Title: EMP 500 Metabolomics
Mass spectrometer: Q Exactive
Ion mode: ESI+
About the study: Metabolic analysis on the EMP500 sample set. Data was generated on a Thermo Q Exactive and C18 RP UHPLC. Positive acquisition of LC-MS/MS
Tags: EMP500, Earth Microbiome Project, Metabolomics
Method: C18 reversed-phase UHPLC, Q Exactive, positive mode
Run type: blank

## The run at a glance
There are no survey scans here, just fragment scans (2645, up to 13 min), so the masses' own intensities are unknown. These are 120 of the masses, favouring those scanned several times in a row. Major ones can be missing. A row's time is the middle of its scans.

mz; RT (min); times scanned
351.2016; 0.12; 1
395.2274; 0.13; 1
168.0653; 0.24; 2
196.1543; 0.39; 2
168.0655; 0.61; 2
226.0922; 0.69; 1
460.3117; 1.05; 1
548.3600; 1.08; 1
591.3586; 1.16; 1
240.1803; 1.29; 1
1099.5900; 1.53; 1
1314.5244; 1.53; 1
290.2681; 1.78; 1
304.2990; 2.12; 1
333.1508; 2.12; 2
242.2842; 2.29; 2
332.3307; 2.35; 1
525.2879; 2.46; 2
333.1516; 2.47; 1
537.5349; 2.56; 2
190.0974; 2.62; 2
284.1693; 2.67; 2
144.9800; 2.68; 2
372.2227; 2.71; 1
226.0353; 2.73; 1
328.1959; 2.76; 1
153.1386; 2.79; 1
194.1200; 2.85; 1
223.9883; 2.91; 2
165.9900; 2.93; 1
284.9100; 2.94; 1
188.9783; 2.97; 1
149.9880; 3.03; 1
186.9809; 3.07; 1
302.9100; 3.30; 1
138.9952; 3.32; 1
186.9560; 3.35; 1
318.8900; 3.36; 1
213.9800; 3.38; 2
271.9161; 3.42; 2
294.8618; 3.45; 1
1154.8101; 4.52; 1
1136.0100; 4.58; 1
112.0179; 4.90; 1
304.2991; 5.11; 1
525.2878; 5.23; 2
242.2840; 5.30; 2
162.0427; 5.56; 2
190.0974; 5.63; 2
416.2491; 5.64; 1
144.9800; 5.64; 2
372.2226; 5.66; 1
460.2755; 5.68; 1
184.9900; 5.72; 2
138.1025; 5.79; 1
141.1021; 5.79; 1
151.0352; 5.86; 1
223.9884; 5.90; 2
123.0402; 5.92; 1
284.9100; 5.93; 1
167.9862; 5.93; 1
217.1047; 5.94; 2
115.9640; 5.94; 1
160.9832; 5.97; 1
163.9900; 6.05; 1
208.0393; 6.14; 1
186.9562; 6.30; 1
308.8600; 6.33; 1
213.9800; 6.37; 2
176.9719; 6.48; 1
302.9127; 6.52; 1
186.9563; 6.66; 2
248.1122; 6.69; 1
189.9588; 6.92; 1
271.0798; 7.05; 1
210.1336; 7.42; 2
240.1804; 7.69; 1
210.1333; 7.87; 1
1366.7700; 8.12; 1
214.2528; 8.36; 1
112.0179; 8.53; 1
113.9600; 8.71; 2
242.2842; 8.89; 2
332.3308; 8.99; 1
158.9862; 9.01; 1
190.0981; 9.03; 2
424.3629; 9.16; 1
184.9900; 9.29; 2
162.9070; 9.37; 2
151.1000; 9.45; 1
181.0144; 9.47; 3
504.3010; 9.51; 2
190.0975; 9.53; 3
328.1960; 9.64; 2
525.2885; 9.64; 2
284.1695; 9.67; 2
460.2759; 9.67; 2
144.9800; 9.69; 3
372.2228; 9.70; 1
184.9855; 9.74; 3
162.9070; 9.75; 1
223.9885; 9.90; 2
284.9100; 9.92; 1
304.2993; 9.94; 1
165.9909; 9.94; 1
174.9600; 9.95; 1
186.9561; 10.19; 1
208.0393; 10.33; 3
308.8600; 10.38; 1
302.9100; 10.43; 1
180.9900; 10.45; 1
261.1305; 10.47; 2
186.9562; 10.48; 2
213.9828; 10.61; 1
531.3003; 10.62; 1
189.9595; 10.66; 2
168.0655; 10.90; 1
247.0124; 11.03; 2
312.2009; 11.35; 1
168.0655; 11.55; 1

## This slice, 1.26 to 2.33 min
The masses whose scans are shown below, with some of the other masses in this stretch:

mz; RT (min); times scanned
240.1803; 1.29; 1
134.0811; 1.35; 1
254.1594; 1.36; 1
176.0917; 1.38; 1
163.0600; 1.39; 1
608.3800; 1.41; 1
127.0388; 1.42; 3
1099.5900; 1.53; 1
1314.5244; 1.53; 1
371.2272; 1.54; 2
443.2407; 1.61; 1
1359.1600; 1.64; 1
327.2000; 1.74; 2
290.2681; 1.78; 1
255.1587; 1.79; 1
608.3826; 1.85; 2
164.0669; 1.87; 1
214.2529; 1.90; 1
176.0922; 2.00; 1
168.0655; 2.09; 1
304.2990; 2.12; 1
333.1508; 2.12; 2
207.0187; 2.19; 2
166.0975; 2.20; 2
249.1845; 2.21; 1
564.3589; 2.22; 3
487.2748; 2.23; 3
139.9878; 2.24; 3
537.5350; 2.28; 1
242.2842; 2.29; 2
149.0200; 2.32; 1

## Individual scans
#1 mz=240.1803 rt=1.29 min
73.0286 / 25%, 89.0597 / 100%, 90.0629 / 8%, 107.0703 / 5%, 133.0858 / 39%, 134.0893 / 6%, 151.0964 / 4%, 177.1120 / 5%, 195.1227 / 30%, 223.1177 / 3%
Likely formula C10H22O5 ([M+NH4]+, ion C10H26NO5+). Likely class: Organooxygen compounds.
Possible structures for C10H22O5 [M+NH4]+ (probability):
  3,6,9,12-Tetraoxatetradecan-1-ol, CCOCCOCCOCCOCCO (0.52)
  none of these (0.48)
Assigned peaks:
  195.1227 = C8H19O5+
  107.0703 = C4H11O3+
  89.0597 = C4H9O2+
  73.0286 = C3H5O2+

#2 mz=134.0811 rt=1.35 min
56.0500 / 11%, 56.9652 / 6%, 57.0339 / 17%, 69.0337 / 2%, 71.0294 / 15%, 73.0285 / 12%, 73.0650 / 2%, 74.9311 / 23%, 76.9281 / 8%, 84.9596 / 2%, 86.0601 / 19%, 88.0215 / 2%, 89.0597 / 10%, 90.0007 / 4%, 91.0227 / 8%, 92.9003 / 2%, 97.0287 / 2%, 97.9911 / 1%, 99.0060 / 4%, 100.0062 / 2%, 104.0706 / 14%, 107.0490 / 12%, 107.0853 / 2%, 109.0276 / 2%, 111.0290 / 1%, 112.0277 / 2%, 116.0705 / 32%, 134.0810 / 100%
Ion formula C5H12NO3+; adduct and structure open.
Assigned peaks:
  134.0810 = C5H12NO3+ precursor
  116.0705 = C5H10NO2+
  104.0706 = C4H10NO2+
  89.0597 = C4H9O2+
  86.0601 = C4H8NO+
  73.0650 = C4H9O+
  73.0285 = C3H5O2+
  69.0337 = C4H5O+
  57.0339 = C3H5O+
  56.0500 = C3H6N+

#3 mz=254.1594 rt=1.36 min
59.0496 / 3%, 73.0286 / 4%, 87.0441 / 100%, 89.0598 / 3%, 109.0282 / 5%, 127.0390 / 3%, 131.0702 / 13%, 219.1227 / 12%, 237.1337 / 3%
Likely formula C10H20O6 ([M+NH4]+, ion C10H24NO6+).
Assigned peaks:
  219.1227 = C10H19O5+
  131.0702 = C6H11O3+
  109.0282 = C6H5O2+
  87.0441 = C4H7O2+
  73.0286 = C3H5O2+

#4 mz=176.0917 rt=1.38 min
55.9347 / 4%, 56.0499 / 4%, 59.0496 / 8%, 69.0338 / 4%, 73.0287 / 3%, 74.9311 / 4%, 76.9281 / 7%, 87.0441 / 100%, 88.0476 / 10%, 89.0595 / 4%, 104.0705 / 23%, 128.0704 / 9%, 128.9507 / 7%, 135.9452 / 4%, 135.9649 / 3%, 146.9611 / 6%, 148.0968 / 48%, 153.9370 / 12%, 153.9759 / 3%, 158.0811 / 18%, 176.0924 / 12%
Best ion formula, uncertain: C7H14NO4+.
Assigned peaks:
  176.0924 = C7H14NO4+ precursor
  158.0811 = C7H12NO3+
  148.0968 = C6H14NO3+
  128.0704 = C6H10NO2+
  104.0705 = C4H10NO2+
  87.0441 = C4H7O2+
  59.0496 = C3H7O+

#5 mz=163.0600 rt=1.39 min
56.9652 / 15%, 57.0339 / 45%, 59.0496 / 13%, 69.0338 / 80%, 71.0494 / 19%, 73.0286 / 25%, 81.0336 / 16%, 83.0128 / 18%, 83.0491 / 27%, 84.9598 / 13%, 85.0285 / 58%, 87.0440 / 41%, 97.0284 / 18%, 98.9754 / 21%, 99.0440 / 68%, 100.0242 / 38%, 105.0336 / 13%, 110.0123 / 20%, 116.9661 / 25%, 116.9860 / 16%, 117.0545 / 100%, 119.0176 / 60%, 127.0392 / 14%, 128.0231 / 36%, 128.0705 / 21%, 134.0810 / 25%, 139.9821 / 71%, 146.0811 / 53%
Ion formula C6H11O5+; adduct and structure open.
Assigned peaks:
  127.0392 = C6H7O3+
  117.0545 = C5H9O3+
  99.0440 = C5H7O2+
  97.0284 = C5H5O2+
  87.0440 = C4H7O2+
  85.0285 = C4H5O2+
  83.0491 = C5H7O+
  83.0128 = C4H3O2+
  81.0336 = C5H5O+
  73.0286 = C3H5O2+
  71.0494 = C4H7O+
  69.0338 = C4H5O+
  59.0496 = C3H7O+
  57.0339 = C3H5O+

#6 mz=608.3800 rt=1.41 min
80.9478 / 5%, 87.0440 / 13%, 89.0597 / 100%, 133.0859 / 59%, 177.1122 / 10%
By mass alone: 89.0597 C4H9O2+, 87.0440 C4H7O2+. Formula candidates: C33H54NO9+ 0.46.

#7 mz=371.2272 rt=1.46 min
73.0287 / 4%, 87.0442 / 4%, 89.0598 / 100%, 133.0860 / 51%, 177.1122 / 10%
[M+H]+ of C16H34O9: Octaethylene glycol, OCCOCCOCCOCCOCCOCCOCCOCCO, or an isomer much like it. Likely class: Organooxygen compounds.
Possible structures for C16H34O9 [M+H]+ (probability):
  Octaethylene glycol, OCCOCCOCCOCCOCCOCCOCCOCCO (0.46)
  none of these (0.54)
Assigned peaks:
  89.0598 = C4H9O2+
  87.0442 = C4H7O2+

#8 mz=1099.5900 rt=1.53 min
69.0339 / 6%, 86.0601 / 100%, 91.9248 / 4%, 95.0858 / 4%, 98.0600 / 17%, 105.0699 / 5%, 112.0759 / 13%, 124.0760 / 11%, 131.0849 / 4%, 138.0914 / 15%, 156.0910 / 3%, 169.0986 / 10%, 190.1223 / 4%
By mass alone: 138.0914 C8H12NO+, 124.0760 C7H10NO+, 112.0759 C6H10NO+, 98.0600 C5H8NO+, 86.0601 C4H8NO+, 69.0339 C4H5O+.

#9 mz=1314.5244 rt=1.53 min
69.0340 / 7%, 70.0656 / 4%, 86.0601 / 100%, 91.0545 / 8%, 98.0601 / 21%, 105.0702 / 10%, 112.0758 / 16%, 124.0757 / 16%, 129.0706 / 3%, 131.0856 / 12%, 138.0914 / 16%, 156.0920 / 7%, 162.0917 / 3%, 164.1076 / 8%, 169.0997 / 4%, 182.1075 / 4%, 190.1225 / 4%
By mass alone: 164.1076 C10H14NO+, 138.0914 C8H12NO+, 131.0856 C10H11+, 124.0757 C7H10NO+, 112.0758 C6H10NO+, 105.0702 C8H9+, 98.0601 C5H8NO+, 91.0545 C7H7+, 86.0601 C4H8NO+, 69.0340 C4H5O+.

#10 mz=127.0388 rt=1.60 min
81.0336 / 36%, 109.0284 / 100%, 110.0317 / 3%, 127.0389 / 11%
Ion formula C6H7O3+; adduct and structure open.
Assigned peaks:
  127.0389 = C6H7O3+ precursor
  109.0284 = C6H5O2+
  81.0336 = C5H5O+

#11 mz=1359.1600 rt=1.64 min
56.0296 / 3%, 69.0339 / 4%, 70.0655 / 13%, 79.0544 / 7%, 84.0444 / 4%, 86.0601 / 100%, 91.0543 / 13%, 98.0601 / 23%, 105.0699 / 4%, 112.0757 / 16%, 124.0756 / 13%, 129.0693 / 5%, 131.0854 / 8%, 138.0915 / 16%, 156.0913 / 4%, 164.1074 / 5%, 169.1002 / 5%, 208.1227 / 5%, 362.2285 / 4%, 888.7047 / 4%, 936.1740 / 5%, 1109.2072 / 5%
By mass alone: 138.0915 C8H12NO+, 131.0854 C10H11+, 124.0756 C7H10NO+, 112.0757 C6H10NO+, 98.0601 C5H8NO+, 91.0543 C7H7+, 86.0601 C4H8NO+, 79.0544 C6H7+, 70.0655 C4H8N+.

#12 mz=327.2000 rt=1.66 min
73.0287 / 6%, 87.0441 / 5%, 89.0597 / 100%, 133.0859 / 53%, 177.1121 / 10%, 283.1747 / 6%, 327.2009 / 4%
C14H30O8, seen as [M+H]+; assigned to heptaethylene glycol, OCCOCCOCCOCCOCCOCCOCCO. Likely class: Organooxygen compounds.
Possible structures for C14H30O8 [M+H]+ (probability):
  heptaethylene glycol, OCCOCCOCCOCCOCCOCCOCCO (0.99)
  none of these (0.01)
Assigned peaks:
  327.2009 = C14H31O8+ precursor
  283.1747 = C12H27O7+
  89.0597 = C4H9O2+ from *CCOCCO
  87.0441 = C4H7O2+
  73.0287 = C3H5O2+

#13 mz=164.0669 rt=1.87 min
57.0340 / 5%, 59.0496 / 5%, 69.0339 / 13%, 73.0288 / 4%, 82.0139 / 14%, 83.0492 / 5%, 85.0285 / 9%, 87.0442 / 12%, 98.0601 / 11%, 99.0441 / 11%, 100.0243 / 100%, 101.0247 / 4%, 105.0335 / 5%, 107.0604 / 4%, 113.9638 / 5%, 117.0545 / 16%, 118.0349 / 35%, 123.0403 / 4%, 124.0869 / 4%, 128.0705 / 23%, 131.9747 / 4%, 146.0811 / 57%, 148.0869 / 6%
By mass alone: 128.0705 C6H10NO2+, 117.0545 C5H9O3+, 99.0441 C5H7O2+, 98.0601 C5H8NO+, 87.0442 C4H7O2+, 85.0285 C4H5O2+, 83.0492 C5H7O+, 69.0339 C4H5O+, 57.0340 C3H5O+.

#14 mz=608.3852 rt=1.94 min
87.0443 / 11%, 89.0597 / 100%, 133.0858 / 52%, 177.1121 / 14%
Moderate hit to HO-PEG13-OH, OCCOCCOCCOCCOCCOCCOCCOCCOCCOCCOCCOCCOCCO; C26H54O14 as [M+NH4]+. The formula is firmer than the structure.
Assigned peaks:
  89.0597 = C4H9O2+
  87.0443 = C4H7O2+

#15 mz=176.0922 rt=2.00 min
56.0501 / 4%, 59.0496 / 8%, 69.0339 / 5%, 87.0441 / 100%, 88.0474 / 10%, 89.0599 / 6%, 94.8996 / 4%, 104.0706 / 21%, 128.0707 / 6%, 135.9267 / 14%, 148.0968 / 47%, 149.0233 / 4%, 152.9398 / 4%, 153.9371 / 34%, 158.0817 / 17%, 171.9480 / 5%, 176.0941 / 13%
Ion formula C7H14NO4+; adduct and structure open.
Assigned peaks:
  158.0817 = C7H12NO3+
  148.0968 = C6H14NO3+
  128.0707 = C6H10NO2+
  104.0706 = C4H10NO2+
  89.0599 = C4H9O2+
  87.0441 = C4H7O2+
  69.0339 = C4H5O+
  59.0496 = C3H7O+
  56.0501 = C3H6N+

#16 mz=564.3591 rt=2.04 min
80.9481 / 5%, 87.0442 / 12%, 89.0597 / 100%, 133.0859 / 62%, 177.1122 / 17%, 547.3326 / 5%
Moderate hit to dodecaethylene glycol, OCCOCCOCCOCCOCCOCCOCCOCCOCCOCCOCCOCCO; C24H50O13 as [M+NH4]+. The formula is firmer than the structure. Compound class: Organic oxygen compounds / Organooxygen compounds.
Assigned peaks:
  547.3326 = C24H51O13+
  89.0597 = C4H9O2+
  87.0442 = C4H7O2+

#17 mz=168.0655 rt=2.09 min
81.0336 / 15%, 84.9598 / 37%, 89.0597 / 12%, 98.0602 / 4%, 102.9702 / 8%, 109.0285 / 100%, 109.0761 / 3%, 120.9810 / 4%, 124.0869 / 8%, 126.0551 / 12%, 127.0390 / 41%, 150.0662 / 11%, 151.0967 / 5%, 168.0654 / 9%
Ion formula C8H10NO3+; adduct and structure open.
Assigned peaks:
  168.0654 = C8H10NO3+ precursor
  127.0390 = C6H7O3+
  126.0551 = C6H8NO2+
  109.0285 = C6H5O2+
  98.0602 = C5H8NO+
  81.0336 = C5H5O+

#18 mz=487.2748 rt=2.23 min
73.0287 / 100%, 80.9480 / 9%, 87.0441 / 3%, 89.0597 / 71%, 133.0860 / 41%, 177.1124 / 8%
Best ion formula, uncertain: C21H43O12+.
Possible structures for C21H42O12 [M+H]+ (probability):
  O=COCCOCCOCCOCCOCCOCCOCCOCCOCCOCCO (in silico) (0.14)
  none of these (0.86)
Assigned peaks:
  89.0597 = C4H9O2+
  73.0287 = C3H5O2+

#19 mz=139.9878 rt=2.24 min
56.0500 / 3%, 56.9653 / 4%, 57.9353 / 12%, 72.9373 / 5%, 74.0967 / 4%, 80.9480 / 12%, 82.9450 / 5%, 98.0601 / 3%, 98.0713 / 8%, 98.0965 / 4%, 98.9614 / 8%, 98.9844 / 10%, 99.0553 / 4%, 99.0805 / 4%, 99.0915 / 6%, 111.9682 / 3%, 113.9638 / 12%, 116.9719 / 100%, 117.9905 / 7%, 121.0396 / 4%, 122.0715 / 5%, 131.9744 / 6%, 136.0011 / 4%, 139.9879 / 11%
Probably not a sample metabolite as such: nickel adduct ion, NiC4H6N2+.

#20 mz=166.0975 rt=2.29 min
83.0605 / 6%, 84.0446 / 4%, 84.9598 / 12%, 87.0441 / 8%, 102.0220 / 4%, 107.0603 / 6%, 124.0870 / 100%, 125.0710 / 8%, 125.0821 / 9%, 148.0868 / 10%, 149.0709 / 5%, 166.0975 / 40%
Likely formula C8H11N3O ([M+H]+, ion C8H12N3O+).
Possible structures for C8H11N3O [M+H]+ (probability):
  N-(2,5-dimethylpyrimidin-4-yl)acetamide, CC(=O)Nc1nc(C)ncc1C (in silico) (0.09)
  CC(=O)Nc1cnc(C)nc1C (in silico) (0.04)
  CC(=O)Nc1nc(C)cnc1C (in silico) (0.04)
  none of these (0.83)
Assigned peaks:
  166.0975 = C8H12N3O+ precursor
  149.0709 = C8H9N2O+
  148.0868 = C8H10N3+
  125.0710 = C6H9N2O+
  124.0870 = C6H10N3+
  107.0603 = C6H7N2+
  84.0446 = C4H6NO+
  83.0605 = C4H7N2+

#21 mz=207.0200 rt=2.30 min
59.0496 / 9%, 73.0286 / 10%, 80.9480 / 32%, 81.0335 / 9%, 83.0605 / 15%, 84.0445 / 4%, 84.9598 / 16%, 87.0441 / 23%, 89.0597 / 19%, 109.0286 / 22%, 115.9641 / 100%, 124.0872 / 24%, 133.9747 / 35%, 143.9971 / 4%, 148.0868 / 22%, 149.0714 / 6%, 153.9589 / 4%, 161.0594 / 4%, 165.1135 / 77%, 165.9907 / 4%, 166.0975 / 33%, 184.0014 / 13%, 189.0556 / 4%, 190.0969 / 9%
By mass alone: 81.0335 C5H5O+.

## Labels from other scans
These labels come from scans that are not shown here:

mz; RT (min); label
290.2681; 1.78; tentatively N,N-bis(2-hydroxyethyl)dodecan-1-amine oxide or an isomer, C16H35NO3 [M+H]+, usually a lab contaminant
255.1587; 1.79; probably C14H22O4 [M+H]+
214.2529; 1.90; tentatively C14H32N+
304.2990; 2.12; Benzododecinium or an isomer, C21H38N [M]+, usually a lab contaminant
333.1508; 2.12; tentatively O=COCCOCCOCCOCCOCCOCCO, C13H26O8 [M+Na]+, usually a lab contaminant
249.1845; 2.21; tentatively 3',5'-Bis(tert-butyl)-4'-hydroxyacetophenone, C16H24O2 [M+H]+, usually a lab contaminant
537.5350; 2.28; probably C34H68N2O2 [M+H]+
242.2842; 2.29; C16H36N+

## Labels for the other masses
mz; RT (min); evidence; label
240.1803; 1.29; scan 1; probably C10H22O5 [M+NH4]+
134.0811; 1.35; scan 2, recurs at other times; C5H12NO3+ (perhaps background, or a peak's tail)
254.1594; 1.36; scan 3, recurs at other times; probably C10H20O6 [M+NH4]+ (perhaps background, or a peak's tail)
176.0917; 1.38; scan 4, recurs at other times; tentatively C7H14NO4+ (perhaps background, or a peak's tail)
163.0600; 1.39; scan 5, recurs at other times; C6H11O5+ (perhaps background, or a peak's tail)
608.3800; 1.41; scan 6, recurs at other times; unknown (perhaps background, or a peak's tail)
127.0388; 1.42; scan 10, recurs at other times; C6H7O3+ (perhaps background, or a peak's tail)
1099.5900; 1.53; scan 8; unknown
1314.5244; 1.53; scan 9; unknown
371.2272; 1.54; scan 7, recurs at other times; Octaethylene glycol or an isomer, C16H34O9 [M+H]+, usually a lab contaminant (perhaps background, or a peak's tail)
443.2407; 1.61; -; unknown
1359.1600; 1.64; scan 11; unknown
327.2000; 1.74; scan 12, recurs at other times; heptaethylene glycol, C14H30O8 [M+H]+, usually a lab contaminant (perhaps background, or a peak's tail)
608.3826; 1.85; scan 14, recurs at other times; tentatively HO-PEG13-OH or an isomer, C26H54O14 [M+NH4]+, usually a lab contaminant (perhaps background, or a peak's tail)
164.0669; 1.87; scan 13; unknown
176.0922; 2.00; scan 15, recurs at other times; C7H14NO4+ (perhaps background, or a peak's tail)
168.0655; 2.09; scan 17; C8H10NO3+
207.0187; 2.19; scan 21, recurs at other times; unknown (perhaps background, or a peak's tail)
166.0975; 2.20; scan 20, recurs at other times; probably C8H11N3O [M+H]+ (perhaps background, or a peak's tail)
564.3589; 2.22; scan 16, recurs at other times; tentatively dodecaethylene glycol or an isomer, C24H50O13 [M+NH4]+, usually a lab contaminant (perhaps background, or a peak's tail)
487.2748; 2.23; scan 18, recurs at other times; tentatively C21H43O12+ (perhaps background, or a peak's tail)
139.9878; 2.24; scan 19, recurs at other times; probably a nickel adduct ion (perhaps background, or a peak's tail)
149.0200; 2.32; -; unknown